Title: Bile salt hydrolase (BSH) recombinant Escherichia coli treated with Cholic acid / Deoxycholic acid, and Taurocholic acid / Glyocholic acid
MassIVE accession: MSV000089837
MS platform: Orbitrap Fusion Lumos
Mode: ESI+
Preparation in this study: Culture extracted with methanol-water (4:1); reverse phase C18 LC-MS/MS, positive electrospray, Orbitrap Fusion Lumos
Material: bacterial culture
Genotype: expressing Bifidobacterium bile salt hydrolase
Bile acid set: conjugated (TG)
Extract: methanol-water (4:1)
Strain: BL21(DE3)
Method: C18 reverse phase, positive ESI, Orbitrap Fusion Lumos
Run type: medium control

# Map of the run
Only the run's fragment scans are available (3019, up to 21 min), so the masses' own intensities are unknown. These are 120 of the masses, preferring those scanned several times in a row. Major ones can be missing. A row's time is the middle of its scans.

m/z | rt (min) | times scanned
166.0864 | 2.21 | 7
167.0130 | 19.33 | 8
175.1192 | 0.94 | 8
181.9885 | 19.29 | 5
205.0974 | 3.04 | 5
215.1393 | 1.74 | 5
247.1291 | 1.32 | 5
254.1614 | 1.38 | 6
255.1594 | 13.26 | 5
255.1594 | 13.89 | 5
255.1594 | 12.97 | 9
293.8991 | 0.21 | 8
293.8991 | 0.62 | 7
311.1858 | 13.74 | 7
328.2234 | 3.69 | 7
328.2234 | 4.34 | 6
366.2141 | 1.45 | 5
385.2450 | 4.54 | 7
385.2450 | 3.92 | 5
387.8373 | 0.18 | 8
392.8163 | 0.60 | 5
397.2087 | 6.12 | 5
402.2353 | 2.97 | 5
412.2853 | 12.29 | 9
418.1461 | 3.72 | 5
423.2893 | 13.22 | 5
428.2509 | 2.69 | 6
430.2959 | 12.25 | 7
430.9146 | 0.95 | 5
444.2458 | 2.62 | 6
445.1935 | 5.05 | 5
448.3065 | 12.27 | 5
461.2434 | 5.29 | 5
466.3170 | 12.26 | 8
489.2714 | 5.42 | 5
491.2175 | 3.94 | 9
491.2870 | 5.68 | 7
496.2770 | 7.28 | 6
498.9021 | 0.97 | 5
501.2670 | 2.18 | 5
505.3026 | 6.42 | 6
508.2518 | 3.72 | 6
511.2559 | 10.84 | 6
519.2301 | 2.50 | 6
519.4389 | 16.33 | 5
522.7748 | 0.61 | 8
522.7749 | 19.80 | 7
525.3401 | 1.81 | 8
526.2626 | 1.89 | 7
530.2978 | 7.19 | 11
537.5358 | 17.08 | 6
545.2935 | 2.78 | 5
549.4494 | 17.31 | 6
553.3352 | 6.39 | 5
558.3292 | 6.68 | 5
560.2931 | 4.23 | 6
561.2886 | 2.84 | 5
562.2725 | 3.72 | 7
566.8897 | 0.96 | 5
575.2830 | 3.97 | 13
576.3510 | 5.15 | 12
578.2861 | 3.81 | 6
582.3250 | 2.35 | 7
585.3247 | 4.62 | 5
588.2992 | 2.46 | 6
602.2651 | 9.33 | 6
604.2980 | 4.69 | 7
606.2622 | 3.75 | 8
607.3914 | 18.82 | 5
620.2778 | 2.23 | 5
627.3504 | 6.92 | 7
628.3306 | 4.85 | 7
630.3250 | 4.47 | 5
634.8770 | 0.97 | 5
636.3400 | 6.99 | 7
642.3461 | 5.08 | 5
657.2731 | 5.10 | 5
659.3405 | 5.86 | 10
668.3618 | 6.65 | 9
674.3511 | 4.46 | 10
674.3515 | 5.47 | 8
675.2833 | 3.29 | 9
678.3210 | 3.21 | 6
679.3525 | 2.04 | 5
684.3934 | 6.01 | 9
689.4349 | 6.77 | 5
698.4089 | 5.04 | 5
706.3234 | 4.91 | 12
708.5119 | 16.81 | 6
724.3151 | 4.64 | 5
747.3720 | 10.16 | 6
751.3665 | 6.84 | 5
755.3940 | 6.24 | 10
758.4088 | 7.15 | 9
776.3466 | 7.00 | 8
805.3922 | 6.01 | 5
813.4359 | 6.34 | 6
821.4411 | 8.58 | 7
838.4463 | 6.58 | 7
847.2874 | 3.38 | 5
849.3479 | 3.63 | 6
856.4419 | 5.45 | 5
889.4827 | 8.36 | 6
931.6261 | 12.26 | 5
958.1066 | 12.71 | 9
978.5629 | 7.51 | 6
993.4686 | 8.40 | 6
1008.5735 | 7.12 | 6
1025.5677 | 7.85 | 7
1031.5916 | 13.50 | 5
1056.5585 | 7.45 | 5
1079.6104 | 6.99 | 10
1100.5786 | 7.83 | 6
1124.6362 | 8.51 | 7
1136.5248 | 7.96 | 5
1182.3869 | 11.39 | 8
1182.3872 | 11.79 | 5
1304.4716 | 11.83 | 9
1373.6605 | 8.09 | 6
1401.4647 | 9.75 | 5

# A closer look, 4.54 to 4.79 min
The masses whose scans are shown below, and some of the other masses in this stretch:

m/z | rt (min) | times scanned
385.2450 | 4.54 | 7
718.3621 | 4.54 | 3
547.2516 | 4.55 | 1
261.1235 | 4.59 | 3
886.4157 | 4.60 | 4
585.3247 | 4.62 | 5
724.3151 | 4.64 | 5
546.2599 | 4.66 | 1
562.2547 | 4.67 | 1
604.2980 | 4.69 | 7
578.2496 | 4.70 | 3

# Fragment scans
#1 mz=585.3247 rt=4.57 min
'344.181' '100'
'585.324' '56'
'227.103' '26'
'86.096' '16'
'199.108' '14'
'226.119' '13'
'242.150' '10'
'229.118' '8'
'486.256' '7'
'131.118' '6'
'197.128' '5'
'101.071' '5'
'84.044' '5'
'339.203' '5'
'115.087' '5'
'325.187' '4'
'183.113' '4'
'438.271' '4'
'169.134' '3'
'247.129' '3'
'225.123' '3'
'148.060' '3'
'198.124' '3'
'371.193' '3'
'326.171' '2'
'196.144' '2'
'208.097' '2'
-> C26H45N6O9+; most likely C26H44N6O9 as [M+H]+. No structure assigned. Likely class: Carboxylic acids and derivatives.
Possible structures for C26H44N6O9 [M+H]+ (probability):
- CC(C)CC(N)C(=O)NC(CCC(N)=O)C(=O)N1CCCC1C(=O)NC(CCC(=O)O)C(=O)NC(C(=O)O)C(C)C (in silico) 0.11
- CCC(C)C(N)C(=O)NC(CCC(N)=O)C(=O)N1CCCC1C(=O)NC(CCC(=O)O)C(=O)NC(C(=O)O)C(C)C (in silico) 0.07
- not listed 0.82
Peaks:
- 84.044 C4H6NO+
- 86.096 C5H12N+
- 101.071 C4H9N2O+
- 115.087 C5H11N2O+
- 131.118 C6H15N2O+
- 183.113 C9H15N2O2+
- 197.128 C10H17N2O2+
- 199.108 C9H15N2O3+
- 226.119 C10H16N3O3+
- 227.103 C10H15N2O4+
- 229.118 C10H17N2O4+
- 242.150 C11H20N3O3+
- 325.187 C15H25N4O4+
- 339.203 C16H27N4O4+
- 344.181 C15H26N3O6+
- 486.256 C21H36N5O8+ (loss of C5H9NO)
- 585.324 C26H45N6O9+ precursor

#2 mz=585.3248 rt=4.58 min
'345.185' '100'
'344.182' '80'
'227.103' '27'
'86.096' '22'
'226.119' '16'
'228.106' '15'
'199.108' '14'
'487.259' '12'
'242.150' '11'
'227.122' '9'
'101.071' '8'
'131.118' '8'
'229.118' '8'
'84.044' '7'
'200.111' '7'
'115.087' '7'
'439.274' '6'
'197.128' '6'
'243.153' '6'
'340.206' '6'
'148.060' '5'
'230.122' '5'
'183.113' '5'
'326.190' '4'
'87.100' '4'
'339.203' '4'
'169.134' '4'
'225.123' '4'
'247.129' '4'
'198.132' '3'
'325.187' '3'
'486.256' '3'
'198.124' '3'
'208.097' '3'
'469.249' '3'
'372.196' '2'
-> C26H45N6O9+; most likely C26H44N6O9 as [M+H]+. No structure assigned.
Peaks:
- 84.044 C4H6NO+
- 86.096 C5H12N+
- 101.071 C4H9N2O+
- 115.087 C5H11N2O+
- 131.118 C6H15N2O+
- 169.134 C9H17N2O+
- 183.113 C9H15N2O2+
- 197.128 C10H17N2O2+
- 199.108 C9H15N2O3+
- 226.119 C10H16N3O3+
- 227.103 C10H15N2O4+
- 229.118 C10H17N2O4+
- 242.150 C11H20N3O3+
- 339.203 C16H27N4O4+
- 344.182 C15H26N3O6+

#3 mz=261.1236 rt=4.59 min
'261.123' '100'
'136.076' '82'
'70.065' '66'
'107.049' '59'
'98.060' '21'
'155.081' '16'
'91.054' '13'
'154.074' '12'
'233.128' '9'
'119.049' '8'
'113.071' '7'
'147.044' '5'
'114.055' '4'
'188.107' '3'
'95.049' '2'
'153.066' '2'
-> Level 2: cyclo(tyrosyl-prolyl) | C14H16N2O3 | [M+H]+ | c1cc(O)ccc1CC1N=C(O)C2CCCN2C1=O Isomers are not excluded.
Peaks:
- 70.065 C4H8N+ pyrrolinium (proline/pyrrolidine immonium)
- 98.060 C5H8NO+ (loss of C9H9NO2)
- 107.049 C7H7O+ hydroxybenzyl
- 113.071 C5H9N2O+ (loss of C9H8O2)
- 119.049 C8H7O+ (loss of C6H10N2O2)
- 136.076 C8H10NO+ tyrosine immonium
- 147.044 C9H7O2+ (loss of C5H10N2O)
- 154.074 C7H10N2O2+•
- 155.081 C7H11N2O2+ (piece *C1N=C(O)C2CCCN2C1=O)
- 188.107 C12H14NO+ (loss of C2H3NO2)
- 233.128 C13H17N2O2+ (loss of CO)
- 261.123 C14H17N2O3+ precursor

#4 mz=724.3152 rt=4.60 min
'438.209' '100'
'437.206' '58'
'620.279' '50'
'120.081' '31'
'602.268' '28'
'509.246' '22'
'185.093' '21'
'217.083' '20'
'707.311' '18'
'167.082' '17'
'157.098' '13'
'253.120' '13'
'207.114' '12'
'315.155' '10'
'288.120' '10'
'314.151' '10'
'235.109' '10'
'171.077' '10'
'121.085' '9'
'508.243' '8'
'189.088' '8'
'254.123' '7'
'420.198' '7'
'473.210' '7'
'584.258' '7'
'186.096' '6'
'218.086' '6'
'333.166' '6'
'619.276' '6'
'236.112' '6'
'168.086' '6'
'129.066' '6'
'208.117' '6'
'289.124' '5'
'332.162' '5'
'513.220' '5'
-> C31H46N7O13+; most likely C31H45N7O13 as [M+H]+. No structure assigned. A better scan would help confirm this.
Peaks:
- 120.081 C8H10N+
- 129.066 C5H9N2O2+
- 157.098 C7H13N2O2+
- 167.082 C8H11N2O2+
- 171.077 C7H11N2O3+
- 185.093 C8H13N2O3+
- 189.088 C8H9N6+
- 217.083 C9H9N6O+
- 236.112 C9H18NO6+
- 253.120 C13H13N6+
- 254.123 C9H20NO7+
- 288.120 C12H14N7O2+
- 289.124 C8H21N2O9+
- 315.155 C14H23N2O6+
- 332.162 C18H18N7+
- 333.166 C14H25N2O7+
- 437.206 C23H27N5O4+•
- 473.210 C16H33N4O12+
- 508.243 C28H34N3O6+
- 509.246 C20H37N4O11+
- 620.279 C25H42N5O13+ (loss of C6H4N2)
- 707.311 C31H45N7O12+•

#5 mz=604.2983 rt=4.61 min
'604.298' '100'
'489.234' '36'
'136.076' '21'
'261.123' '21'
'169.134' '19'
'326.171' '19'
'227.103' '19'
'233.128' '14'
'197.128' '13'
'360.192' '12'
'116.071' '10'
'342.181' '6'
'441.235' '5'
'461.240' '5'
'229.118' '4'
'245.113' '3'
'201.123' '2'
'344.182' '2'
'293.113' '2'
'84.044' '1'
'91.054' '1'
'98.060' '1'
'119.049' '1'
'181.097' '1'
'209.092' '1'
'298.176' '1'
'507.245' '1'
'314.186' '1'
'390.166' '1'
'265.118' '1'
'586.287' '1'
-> Likely beta-casochemotide-1, CC(C)C(NC(=O)C1CCCN1C(=O)C(N)Cc1ccc(O)cc1)C(=O)NC(CCC(=O)O)C(=O)N1CCCC1C(=O)O or a close isomer (C29H41N5O9, [M+H]+). Likely class: Polypeptides.
Peaks:
- 116.071 C5H10NO2+
- 136.076 C8H10NO+
- 169.134 C9H17N2O+
- 197.128 C10H17N2O2+
- 201.123 C9H17N2O3+
- 227.103 C10H15N2O4+
- 229.118 C10H17N2O4+
- 233.128 C13H17N2O2+
- 245.113 C10H17N2O5+
- 261.123 C14H17N2O3+
- 293.113 C14H17N2O5+
- 326.171 C15H24N3O5+
- 342.181 C19H24N3O3+
- 344.182 C15H26N3O6+
- 360.192 C19H26N3O4+
- 441.235 C20H33N4O7+ (loss of C9H9NO2)
- 461.240 C23H33N4O6+ (loss of C6H9NO3)
- 489.234 C24H33N4O7+ (loss of C5H9NO2)
- 604.298 C29H42N5O9+ precursor

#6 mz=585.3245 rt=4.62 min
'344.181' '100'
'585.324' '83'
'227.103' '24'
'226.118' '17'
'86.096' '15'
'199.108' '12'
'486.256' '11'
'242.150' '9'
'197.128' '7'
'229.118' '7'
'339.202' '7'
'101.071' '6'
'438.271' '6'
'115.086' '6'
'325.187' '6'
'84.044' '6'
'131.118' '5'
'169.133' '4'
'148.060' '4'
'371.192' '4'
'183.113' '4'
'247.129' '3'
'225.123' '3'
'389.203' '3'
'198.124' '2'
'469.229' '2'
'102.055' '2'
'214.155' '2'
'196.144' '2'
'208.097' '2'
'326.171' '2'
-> C26H45N6O9+; most likely C26H44N6O9 as [M+H]+. No structure assigned. Likely class: Carboxylic acids and derivatives.
Possible structures for C26H44N6O9 [M+H]+ (probability):
- CC(C)CC(N)C(=O)NC(CCC(N)=O)C(=O)N1CCCC1C(=O)NC(CCC(=O)O)C(=O)NC(C(=O)O)C(C)C (in silico) 0.11
- CCC(C)C(N)C(=O)NC(CCC(N)=O)C(=O)N1CCCC1C(=O)NC(CCC(=O)O)C(=O)NC(C(=O)O)C(C)C (in silico) 0.07
- not listed 0.82
Peaks:
- 84.044 C4H6NO+
- 86.096 C5H12N+
- 101.071 C4H9N2O+
- 115.086 C5H11N2O+
- 131.118 C6H15N2O+
- 169.133 C9H17N2O+
- 197.128 C10H17N2O2+
- 199.108 C9H15N2O3+
- 226.118 C10H16N3O3+
- 227.103 C10H15N2O4+
- 229.118 C10H17N2O4+
- 242.150 C11H20N3O3+
- 325.187 C15H25N4O4+
- 339.202 C16H27N4O4+
- 344.181 C15H26N3O6+
- 438.271 C21H36N5O5+ (loss of C5H9NO4)
- 486.256 C21H36N5O8+ (loss of C5H9NO)
- 585.324 C26H45N6O9+ precursor

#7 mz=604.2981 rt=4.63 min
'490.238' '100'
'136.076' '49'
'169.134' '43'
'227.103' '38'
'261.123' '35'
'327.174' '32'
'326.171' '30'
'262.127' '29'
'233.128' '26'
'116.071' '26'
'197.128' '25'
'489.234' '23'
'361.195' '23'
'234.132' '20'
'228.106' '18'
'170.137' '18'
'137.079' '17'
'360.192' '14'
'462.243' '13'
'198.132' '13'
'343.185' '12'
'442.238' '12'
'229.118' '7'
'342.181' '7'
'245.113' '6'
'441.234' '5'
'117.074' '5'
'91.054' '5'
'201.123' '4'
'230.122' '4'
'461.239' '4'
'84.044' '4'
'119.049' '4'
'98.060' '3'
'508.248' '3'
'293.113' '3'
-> Composition C29H42N5O9+; not identified further. Likely class: Polypeptides.
Peaks:
- 91.054 C7H7+
- 116.071 C5H10NO2+
- 136.076 C8H10NO+
- 169.134 C9H17N2O+
- 197.128 C10H17N2O2+
- 227.103 C10H15N2O4+
- 229.118 C10H17N2O4+
- 233.128 C13H17N2O2+
- 245.113 C10H17N2O5+
- 261.123 C14H17N2O3+
- 326.171 C15H24N3O5+
- 327.174 C24H23O+
- 342.181 C19H24N3O3+
- 360.192 C19H26N3O4+
- 441.234 C20H33N4O7+ (loss of C9H9NO2)
- 489.234 C24H33N4O7+ (loss of C5H9NO2)

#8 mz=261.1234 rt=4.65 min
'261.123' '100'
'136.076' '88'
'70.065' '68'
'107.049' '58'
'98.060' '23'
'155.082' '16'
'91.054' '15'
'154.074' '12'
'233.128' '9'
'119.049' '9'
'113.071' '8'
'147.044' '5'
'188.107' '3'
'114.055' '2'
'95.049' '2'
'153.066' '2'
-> Level 2: cyclo(tyrosyl-prolyl) | C14H16N2O3 | [M+H]+ | O=C1C(Cc2ccc(O)cc2)N=C(O)C2CCCN12.
Peaks:
- 70.065 C4H8N+ pyrrolinium (proline/pyrrolidine immonium)
- 98.060 C5H8NO+ (loss of C9H9NO2)
- 107.049 C7H7O+ hydroxybenzyl
- 113.071 C5H9N2O+ (loss of C9H8O2)
- 119.049 C8H7O+ (loss of C6H10N2O2)
- 136.076 C8H10NO+ tyrosine immonium
- 147.044 C9H7O2+ (loss of C5H10N2O)
- 154.074 C7H10N2O2+•
- 155.082 C7H11N2O2+ (piece *C1N=C(O)C2CCCN2C1=O)
- 188.107 C12H14NO+ (loss of C2H3NO2)
- 233.128 C13H17N2O2+ (loss of CO)
- 261.123 C14H17N2O3+ precursor

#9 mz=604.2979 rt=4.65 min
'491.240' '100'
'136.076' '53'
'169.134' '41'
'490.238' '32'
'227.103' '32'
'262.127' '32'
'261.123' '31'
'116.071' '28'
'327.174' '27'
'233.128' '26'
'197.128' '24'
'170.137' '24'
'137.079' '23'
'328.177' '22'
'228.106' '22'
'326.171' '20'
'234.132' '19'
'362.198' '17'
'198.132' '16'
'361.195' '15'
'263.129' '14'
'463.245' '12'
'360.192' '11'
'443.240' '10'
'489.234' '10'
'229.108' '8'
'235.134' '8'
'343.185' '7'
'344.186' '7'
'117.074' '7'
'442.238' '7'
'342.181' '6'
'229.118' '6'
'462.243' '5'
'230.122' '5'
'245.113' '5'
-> Likely beta-casochemotide-1, CC(C)C(NC(=O)C1CCCN1C(=O)C(N)Cc1ccc(O)cc1)C(=O)NC(CCC(=O)O)C(=O)N1CCCC1C(=O)O or a close isomer (C29H41N5O9, [M+H]+). Likely class: Polypeptides.
Peaks:
- 116.071 C5H10NO2+
- 136.076 C8H10NO+
- 169.134 C9H17N2O+
- 197.128 C10H17N2O2+
- 227.103 C10H15N2O4+
- 229.118 C10H17N2O4+
- 233.128 C13H17N2O2+
- 245.113 C10H17N2O5+
- 261.123 C14H17N2O3+
- 326.171 C15H24N3O5+
- 327.174 C24H23O+
- 328.177 C17H22N5O2+
- 342.181 C19H24N3O3+
- 344.186 C20H26NO4+
- 360.192 C19H26N3O4+
- 362.198 C21H24N5O+
- 443.240 C21H35N2O8+ (loss of C8H7N3O)
- 463.245 C27H33N3O4+•
- 489.234 C24H33N4O7+ (loss of C5H9NO2)
- 491.240 C25H35N2O8+ (loss of C4H7N3O)

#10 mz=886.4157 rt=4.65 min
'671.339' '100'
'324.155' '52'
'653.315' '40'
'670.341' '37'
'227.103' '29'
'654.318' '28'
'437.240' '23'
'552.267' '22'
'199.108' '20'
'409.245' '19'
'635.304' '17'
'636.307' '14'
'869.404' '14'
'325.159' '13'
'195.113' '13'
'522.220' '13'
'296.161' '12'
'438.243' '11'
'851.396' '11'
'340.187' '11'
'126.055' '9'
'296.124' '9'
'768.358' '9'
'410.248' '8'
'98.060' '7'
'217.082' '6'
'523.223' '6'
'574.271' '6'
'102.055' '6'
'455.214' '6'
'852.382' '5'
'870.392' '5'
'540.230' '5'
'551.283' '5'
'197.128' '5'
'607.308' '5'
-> Small ions: 126.055 C6H8NO2+, 102.055 C4H8NO2+, 98.060 C5H8NO+.

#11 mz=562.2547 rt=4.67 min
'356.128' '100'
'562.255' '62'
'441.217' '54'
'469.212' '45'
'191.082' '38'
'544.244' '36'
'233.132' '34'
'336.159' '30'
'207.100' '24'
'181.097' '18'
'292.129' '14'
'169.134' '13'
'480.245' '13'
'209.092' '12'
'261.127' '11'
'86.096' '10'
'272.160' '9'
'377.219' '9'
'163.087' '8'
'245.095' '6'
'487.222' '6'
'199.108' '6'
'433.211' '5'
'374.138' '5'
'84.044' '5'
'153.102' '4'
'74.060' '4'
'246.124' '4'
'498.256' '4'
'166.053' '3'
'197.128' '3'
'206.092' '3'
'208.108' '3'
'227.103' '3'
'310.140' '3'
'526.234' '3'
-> C23H40N5O9S+; most likely C23H39N5O9S as [M+H]+. No structure assigned. Likely class: Polypeptides.
Peaks:
- 74.060 C3H8NO+
- 84.044 C4H6NO+
- 86.096 C5H12N+
- 153.102 C8H13N2O+
- 163.087 C9H11N2O+
- 169.134 C9H17N2O+
- 181.097 C9H13N2O2+
- 191.082 C10H11N2O2+
- 199.108 C9H15N2O3+
- 207.100 C10H13N3O2+•
- 209.092 C10H13N2O3+
- 272.160 C12H22N3O4+
- 292.129 C14H18N3O4+
- 356.128 C15H22N3O5S+
- 374.138 C15H24N3O6S+ (loss of C8H16N2O3)
- 377.219 C19H29N4O4+ (loss of C4H11NO5S)
- 433.211 C18H33N4O6S+ (loss of C5H7NO3)
- 441.217 C20H33N4O5S+ (loss of C3H7NO4)
- 469.212 C21H33N4O6S+ (loss of C2H7NO3)
- 480.245 C22H34N5O7+
- 487.222 C21H35N4O7S+ (loss of C2H5NO2)
- 544.244 C23H38N5O8S+ (loss of H2O)
- 562.255 C23H40N5O9S+ precursor

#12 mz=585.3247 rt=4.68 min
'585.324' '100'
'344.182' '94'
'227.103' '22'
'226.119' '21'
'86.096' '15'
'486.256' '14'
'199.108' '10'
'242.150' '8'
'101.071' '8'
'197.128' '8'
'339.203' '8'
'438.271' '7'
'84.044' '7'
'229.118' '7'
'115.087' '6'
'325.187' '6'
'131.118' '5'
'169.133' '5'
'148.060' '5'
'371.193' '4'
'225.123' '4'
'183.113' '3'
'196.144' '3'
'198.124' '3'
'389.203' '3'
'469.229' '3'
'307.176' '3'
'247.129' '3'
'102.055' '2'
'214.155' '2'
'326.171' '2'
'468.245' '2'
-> C26H45N6O9+; most likely C26H44N6O9 as [M+H]+. No structure assigned.
Peaks:
- 84.044 C4H6NO+
- 86.096 C5H12N+
- 101.071 C4H9N2O+
- 115.087 C5H11N2O+
- 131.118 C6H15N2O+
- 169.133 C9H17N2O+
- 197.128 C10H17N2O2+
- 199.108 C9H15N2O3+
- 226.119 C10H16N3O3+
- 227.103 C10H15N2O4+
- 229.118 C10H17N2O4+
- 242.150 C11H20N3O3+
- 325.187 C15H25N4O4+
- 339.203 C16H27N4O4+
- 344.182 C15H26N3O6+
- 371.193 C16H27N4O6+
- 438.271 C21H36N5O5+ (loss of C5H9NO4)
- 486.256 C21H36N5O8+ (loss of C5H9NO)
- 585.324 C26H45N6O9+ precursor

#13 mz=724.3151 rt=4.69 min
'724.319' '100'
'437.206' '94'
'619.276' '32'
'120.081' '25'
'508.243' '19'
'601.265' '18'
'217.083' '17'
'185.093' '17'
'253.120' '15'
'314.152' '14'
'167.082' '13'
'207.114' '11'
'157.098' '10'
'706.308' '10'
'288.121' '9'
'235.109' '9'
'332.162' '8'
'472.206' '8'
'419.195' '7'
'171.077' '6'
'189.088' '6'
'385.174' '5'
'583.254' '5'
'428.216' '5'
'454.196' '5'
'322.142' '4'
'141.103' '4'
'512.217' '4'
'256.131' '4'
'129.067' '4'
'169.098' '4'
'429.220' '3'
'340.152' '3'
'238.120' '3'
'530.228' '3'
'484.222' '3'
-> No annotation.

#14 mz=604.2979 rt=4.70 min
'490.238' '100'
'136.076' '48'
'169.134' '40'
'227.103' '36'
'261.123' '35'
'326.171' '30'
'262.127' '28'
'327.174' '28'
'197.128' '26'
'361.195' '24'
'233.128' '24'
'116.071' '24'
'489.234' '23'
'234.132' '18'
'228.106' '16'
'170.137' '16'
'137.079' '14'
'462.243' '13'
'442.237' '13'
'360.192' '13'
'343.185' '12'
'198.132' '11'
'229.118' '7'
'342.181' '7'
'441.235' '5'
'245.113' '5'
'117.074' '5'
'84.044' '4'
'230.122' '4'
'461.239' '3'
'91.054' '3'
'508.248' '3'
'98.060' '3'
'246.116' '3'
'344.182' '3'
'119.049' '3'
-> Composition C29H42N5O9+; not identified further. Likely class: Polypeptides.
Peaks:
- 84.044 C4H6NO+
- 116.071 C5H10NO2+
- 136.076 C8H10NO+
- 169.134 C9H17N2O+
- 197.128 C10H17N2O2+
- 227.103 C10H15N2O4+
- 229.118 C10H17N2O4+
- 233.128 C13H17N2O2+
- 245.113 C10H17N2O5+
- 261.123 C14H17N2O3+
- 326.171 C15H24N3O5+
- 327.174 C24H23O+
- 342.181 C19H24N3O3+
- 360.192 C19H26N3O4+
- 441.235 C20H33N4O7+ (loss of C9H9NO2)
- 442.237 C27H30N4O2+•
- 489.234 C24H33N4O7+ (loss of C5H9NO2)

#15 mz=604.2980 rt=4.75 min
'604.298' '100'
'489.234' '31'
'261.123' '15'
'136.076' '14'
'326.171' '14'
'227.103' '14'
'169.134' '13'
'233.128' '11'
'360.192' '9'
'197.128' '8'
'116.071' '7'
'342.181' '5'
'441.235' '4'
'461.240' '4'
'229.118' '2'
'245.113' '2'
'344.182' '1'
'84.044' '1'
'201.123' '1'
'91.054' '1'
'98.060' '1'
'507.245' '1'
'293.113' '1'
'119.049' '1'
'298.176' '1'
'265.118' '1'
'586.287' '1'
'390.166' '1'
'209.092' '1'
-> Likely beta-casochemotide-1, CC(C)C(NC(=O)C1CCCN1C(=O)C(N)Cc1ccc(O)cc1)C(=O)NC(CCC(=O)O)C(=O)N1CCCC1C(=O)O or a close isomer (C29H41N5O9, [M+H]+). Likely class: Polypeptides.
Peaks:
- 116.071 C5H10NO2+
- 136.076 C8H10NO+
- 169.134 C9H17N2O+
- 197.128 C10H17N2O2+
- 227.103 C10H15N2O4+
- 229.118 C10H17N2O4+
- 233.128 C13H17N2O2+
- 245.113 C10H17N2O5+
- 261.123 C14H17N2O3+
- 326.171 C15H24N3O5+
- 342.181 C19H24N3O3+
- 344.182 C15H26N3O6+
- 360.192 C19H26N3O4+
- 441.235 C20H33N4O7+ (loss of C9H9NO2)
- 461.240 C23H33N4O6+ (loss of C6H9NO3)
- 489.234 C24H33N4O7+ (loss of C5H9NO2)
- 604.298 C29H42N5O9+ precursor

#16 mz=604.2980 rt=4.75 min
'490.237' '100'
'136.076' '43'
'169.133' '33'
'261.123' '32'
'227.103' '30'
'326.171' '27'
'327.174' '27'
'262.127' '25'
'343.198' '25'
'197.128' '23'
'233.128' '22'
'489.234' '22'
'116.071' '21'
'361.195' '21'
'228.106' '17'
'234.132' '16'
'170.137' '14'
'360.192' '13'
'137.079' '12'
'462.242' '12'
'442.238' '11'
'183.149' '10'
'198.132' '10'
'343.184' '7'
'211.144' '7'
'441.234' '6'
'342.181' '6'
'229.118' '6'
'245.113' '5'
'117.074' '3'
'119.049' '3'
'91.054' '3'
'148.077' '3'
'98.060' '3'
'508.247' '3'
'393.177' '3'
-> Composition C29H42N5O9+; not identified further. Likely class: Polypeptides.
Peaks:
- 116.071 C5H10NO2+
- 136.076 C8H10NO+
- 169.133 C9H17N2O+
- 183.149 C10H19N2O+
- 197.128 C10H17N2O2+
- 211.144 C11H19N2O2+
- 227.103 C10H15N2O4+
- 229.118 C10H17N2O4+
- 233.128 C13H17N2O2+
- 245.113 C10H17N2O5+
- 261.123 C14H17N2O3+
- 326.171 C15H24N3O5+
- 327.174 C24H23O+
- 342.181 C19H24N3O3+
- 343.198 C15H27N4O5+
- 360.192 C19H26N3O4+
- 441.234 C20H33N4O7+ (loss of C9H9NO2)
- 489.234 C24H33N4O7+ (loss of C5H9NO2)

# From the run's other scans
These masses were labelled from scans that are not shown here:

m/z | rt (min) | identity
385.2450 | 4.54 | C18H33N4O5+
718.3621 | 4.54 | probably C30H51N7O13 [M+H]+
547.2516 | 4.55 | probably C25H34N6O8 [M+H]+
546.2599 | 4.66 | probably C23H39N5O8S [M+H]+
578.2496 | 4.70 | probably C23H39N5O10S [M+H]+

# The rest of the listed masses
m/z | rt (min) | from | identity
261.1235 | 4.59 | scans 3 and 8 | putatively cyclo(tyrosyl-prolyl), C14H16N2O3 [M+H]+
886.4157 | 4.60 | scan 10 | no label
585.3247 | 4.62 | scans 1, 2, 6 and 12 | probably C26H44N6O9 [M+H]+
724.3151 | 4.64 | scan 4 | probably C31H45N7O13 [M+H]+
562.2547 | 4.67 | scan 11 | probably C23H39N5O9S [M+H]+
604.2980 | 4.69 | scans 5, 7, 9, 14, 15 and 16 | likely beta-casochemotide-1 or an isomer, C29H41N5O9 [M+H]+